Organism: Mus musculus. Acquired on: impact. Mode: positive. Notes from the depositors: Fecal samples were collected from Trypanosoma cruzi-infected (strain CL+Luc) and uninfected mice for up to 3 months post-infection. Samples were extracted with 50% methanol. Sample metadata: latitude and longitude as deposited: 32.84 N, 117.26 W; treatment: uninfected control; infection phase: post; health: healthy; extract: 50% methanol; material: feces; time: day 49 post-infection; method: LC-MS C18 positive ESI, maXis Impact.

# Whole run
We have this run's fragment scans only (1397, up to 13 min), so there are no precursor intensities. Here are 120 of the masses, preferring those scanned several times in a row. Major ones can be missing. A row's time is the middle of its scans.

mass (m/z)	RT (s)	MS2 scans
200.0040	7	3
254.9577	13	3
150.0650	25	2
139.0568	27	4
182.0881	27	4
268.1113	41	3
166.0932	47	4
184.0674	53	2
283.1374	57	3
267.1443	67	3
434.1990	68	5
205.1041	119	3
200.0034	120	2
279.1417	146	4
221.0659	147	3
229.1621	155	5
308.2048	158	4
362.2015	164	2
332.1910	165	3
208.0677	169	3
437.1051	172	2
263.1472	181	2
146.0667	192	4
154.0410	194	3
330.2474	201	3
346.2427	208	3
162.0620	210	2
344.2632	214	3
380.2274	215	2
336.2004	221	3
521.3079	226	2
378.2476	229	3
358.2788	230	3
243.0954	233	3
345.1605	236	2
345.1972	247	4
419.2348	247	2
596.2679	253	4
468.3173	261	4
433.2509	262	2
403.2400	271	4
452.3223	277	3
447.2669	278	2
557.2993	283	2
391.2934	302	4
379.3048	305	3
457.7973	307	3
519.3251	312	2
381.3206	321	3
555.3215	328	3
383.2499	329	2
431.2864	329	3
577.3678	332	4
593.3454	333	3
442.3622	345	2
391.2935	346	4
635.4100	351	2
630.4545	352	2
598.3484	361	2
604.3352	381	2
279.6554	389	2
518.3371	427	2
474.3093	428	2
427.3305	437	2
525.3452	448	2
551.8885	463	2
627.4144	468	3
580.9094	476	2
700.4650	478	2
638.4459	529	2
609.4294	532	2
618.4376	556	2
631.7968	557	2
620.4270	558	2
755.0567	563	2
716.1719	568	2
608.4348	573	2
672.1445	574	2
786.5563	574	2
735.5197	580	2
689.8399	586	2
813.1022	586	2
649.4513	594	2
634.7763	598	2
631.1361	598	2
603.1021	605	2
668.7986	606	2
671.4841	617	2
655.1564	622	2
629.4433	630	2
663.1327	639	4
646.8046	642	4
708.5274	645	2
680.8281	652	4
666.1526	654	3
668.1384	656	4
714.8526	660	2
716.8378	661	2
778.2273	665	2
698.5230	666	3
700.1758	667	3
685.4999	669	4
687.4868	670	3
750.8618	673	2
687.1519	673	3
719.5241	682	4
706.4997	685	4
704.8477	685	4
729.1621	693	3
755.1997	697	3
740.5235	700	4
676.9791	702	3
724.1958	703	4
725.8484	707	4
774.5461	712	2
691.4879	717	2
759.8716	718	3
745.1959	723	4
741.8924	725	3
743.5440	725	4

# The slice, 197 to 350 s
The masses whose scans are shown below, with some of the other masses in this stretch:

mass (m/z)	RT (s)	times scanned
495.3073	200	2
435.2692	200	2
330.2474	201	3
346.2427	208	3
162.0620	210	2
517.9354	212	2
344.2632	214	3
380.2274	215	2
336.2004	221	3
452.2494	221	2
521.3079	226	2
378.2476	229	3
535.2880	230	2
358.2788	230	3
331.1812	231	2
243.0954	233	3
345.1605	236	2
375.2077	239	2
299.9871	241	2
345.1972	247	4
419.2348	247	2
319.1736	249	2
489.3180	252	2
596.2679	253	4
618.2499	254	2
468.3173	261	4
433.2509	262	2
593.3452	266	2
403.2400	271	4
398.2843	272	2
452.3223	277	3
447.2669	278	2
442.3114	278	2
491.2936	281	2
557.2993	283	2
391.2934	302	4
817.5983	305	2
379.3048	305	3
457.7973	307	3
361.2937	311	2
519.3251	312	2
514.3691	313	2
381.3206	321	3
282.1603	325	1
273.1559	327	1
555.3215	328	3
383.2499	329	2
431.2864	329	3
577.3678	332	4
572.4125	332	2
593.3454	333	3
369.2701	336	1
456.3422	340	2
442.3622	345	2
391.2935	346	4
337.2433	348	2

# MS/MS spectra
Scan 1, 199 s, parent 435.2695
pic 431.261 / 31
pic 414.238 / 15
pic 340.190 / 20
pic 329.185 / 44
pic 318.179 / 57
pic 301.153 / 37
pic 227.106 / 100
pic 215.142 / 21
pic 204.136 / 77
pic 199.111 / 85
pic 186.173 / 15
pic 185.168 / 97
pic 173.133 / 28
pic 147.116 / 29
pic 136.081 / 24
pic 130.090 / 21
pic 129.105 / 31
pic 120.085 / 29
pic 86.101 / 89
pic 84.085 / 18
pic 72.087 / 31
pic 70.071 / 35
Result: Not annotated.

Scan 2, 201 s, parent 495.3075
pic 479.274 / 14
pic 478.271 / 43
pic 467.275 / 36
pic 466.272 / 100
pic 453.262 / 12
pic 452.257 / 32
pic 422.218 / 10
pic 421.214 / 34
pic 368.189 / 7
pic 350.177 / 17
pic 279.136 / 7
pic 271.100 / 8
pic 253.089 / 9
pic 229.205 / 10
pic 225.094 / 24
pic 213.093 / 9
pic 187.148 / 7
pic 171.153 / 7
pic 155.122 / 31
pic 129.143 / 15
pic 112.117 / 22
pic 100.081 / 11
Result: Ranked ion formulas (unconfirmed): C26H43N2O7+ 0.10.

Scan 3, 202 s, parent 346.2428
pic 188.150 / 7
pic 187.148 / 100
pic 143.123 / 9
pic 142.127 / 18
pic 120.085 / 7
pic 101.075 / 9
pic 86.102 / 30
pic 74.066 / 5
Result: Ion formula probably C21H32NO3+. A better scan would help confirm this.
Peaks:
187.148: C14H19+

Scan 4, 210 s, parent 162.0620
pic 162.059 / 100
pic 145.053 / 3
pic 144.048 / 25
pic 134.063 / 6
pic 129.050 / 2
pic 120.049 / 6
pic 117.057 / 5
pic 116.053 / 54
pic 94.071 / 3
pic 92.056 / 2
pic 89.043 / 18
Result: C6H12NO2S+; most likely C6H11NO2S as [M+H]+. No structure assigned.
Peaks:
89.043: C4H9S+
116.053: C5H10NS+
120.049: C4H10NOS+
134.063: C5H12NOS+
144.048: C6H10NOS+
162.059: C6H12NO2S+ (precursor)

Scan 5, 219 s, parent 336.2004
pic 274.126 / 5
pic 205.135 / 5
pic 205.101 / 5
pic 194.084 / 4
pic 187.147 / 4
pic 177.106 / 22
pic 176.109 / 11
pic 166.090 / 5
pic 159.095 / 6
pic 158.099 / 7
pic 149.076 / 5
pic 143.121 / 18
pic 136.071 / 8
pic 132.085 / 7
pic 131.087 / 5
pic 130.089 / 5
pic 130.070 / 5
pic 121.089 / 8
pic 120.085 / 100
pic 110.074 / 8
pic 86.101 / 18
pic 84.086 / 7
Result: Ranked ion formulas (unconfirmed): C19H30NO2S+ 0.11.

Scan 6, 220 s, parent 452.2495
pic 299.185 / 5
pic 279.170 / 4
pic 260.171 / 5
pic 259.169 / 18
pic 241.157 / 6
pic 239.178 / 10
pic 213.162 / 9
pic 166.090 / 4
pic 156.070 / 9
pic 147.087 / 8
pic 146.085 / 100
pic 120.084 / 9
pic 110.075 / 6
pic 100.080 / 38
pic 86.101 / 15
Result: Ion formula probably C20H38NO10+. The call may need more than this one scan. Much of the strong signal is not assigned to this ion.

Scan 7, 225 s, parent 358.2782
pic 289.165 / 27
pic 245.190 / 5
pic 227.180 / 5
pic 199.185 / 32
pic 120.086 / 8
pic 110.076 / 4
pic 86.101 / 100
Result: Ion formula probably C20H40NO2S+. The call may need more than this one scan. Much of the strong signal is not assigned to this ion.

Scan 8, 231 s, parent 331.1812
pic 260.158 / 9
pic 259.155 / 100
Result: Ranked ion formulas (unconfirmed): C14H27N4O3S+ 0.09.

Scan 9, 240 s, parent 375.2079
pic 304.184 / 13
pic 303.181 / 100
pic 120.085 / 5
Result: Ranked ion formulas (unconfirmed): C16H31N4O4S+ 0.09.

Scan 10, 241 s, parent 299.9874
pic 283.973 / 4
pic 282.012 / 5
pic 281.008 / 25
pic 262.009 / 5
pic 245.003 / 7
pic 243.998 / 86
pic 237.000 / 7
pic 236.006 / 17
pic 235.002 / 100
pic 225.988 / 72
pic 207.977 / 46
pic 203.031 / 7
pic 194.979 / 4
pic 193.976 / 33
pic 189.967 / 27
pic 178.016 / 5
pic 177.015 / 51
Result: Reads as metal adduct ion.

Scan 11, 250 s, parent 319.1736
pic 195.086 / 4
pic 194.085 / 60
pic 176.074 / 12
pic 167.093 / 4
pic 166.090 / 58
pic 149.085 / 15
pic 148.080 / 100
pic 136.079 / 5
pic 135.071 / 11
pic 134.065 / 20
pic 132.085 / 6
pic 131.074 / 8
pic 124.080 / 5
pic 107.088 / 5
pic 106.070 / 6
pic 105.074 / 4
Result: Ion formula probably C11H23N6O5+. The call may need more than this one scan. Much of the strong signal is not assigned to this ion.

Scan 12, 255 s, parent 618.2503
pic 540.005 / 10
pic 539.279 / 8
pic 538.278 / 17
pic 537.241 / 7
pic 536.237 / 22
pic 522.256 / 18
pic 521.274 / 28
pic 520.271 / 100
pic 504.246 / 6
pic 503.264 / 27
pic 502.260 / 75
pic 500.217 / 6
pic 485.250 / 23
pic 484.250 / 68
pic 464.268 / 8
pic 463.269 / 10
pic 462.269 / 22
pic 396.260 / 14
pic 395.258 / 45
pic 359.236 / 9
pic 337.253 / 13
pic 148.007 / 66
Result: Ion formula probably C26H46NNaO10PS+.
Peaks:
148.007: C4H6NO3S+
Structure candidates for C26H46NO10PS [M+Na]+, most likely first:
CC(CCC(=O)NCCS(=O)(=O)O)C1CCC2C3C(O)CC4CC(OP(=O)(O)O)CCC4(C)C3CC(O)C12C (15%)
other (85%)

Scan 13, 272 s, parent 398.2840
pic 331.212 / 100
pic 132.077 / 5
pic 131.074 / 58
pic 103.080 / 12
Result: Ranked ion formulas (unconfirmed): C21H40N3O2S+ 0.31.

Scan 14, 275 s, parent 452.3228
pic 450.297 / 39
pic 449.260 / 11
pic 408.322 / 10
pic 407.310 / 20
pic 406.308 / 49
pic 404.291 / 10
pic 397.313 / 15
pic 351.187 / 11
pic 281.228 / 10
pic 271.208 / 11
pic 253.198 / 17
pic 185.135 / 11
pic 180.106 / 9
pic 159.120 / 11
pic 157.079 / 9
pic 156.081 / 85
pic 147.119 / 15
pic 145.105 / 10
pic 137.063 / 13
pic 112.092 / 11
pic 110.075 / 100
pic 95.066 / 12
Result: Unassigned.

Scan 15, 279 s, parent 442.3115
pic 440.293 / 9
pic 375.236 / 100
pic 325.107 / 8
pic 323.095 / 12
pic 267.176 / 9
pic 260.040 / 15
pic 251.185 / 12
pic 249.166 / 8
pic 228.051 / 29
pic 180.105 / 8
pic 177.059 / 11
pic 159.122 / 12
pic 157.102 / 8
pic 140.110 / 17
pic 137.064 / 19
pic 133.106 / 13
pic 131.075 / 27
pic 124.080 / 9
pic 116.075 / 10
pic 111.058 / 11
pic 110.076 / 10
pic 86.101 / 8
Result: Unknown.

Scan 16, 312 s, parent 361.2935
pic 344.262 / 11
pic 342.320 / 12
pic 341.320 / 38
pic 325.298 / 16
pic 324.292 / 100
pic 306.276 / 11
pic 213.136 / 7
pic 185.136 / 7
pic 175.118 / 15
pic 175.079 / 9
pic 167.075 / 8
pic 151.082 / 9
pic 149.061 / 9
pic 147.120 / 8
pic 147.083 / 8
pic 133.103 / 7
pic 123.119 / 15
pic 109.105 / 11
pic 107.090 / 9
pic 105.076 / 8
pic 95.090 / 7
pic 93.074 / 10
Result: Unassigned.

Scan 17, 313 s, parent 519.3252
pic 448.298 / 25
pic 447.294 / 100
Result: Ranked ion formulas (unconfirmed): C32H43N2O4+ 0.09; C30H48O5P+ 0.09.

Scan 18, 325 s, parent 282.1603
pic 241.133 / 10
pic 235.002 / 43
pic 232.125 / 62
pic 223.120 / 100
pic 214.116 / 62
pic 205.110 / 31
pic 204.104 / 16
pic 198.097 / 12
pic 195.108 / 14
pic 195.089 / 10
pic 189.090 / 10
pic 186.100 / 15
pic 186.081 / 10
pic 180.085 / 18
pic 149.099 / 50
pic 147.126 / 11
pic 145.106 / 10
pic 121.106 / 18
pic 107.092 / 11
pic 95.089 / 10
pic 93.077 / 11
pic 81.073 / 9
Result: No confident match or formula.

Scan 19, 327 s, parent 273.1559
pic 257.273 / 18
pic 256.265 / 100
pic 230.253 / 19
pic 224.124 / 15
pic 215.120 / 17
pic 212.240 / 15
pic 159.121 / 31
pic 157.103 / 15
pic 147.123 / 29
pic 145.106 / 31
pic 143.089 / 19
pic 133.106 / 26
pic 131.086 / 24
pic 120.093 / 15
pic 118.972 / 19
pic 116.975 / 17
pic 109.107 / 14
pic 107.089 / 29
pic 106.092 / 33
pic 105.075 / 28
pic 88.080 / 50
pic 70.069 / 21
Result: Unknown.

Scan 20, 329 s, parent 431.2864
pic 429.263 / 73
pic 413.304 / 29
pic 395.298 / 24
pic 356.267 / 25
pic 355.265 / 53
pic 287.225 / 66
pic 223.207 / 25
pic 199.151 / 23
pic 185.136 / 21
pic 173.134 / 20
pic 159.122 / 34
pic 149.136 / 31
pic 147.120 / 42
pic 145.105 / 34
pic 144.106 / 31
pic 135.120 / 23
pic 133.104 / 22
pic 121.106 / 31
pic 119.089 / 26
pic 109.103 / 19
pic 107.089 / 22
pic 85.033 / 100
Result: Not annotated.

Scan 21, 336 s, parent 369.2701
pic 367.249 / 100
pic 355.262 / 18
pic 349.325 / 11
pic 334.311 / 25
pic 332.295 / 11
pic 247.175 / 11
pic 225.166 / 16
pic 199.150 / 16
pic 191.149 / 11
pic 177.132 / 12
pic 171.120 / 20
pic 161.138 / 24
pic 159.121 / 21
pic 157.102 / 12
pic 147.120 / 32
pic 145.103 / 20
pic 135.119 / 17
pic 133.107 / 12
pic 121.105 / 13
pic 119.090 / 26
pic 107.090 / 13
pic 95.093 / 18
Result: No confident match or formula.

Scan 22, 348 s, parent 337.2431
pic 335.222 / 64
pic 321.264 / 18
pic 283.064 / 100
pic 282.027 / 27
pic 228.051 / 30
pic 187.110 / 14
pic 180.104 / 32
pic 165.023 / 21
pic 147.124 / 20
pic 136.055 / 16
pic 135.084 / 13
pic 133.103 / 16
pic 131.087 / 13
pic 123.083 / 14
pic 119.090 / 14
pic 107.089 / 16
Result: Unknown.

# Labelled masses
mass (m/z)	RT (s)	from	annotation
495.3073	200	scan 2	unknown
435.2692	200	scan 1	unknown
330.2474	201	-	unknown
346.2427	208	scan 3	tentatively C21H32NO3+
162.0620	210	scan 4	probably C6H11NO2S [M+H]+
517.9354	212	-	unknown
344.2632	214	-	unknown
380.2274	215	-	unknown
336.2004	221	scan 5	unknown
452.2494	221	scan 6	tentatively C20H38NO10+ (the spectrum may be mixed)
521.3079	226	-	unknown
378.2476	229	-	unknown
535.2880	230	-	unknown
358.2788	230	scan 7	tentatively C20H40NO2S+ (the spectrum may be mixed)
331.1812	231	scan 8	unknown
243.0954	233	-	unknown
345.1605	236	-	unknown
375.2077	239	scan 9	unknown
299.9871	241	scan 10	probably a metal adduct ion
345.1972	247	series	probably a PEG-type polymer or detergent, in a series 44.026 Da apart in neutral mass
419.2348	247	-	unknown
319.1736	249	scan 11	tentatively C11H23N6O5+ (the spectrum may be mixed)
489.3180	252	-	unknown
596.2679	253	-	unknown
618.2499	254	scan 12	tentatively C26H46NNaO10PS+
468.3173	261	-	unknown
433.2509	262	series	probably a PEG-type polymer or detergent, in a series 44.026 Da apart in neutral mass
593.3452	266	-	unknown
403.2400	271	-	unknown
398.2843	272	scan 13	unknown
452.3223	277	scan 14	unknown
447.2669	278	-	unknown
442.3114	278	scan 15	unknown
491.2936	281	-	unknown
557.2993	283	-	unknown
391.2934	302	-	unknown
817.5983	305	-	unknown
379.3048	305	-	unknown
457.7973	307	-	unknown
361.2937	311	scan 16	unknown
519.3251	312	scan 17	unknown
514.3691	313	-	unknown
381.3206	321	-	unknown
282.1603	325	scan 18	unknown
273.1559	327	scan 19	unknown
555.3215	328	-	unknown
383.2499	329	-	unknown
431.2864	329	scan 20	unknown
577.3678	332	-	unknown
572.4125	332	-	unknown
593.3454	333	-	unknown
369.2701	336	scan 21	unknown
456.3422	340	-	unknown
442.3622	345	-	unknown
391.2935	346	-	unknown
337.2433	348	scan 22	unknown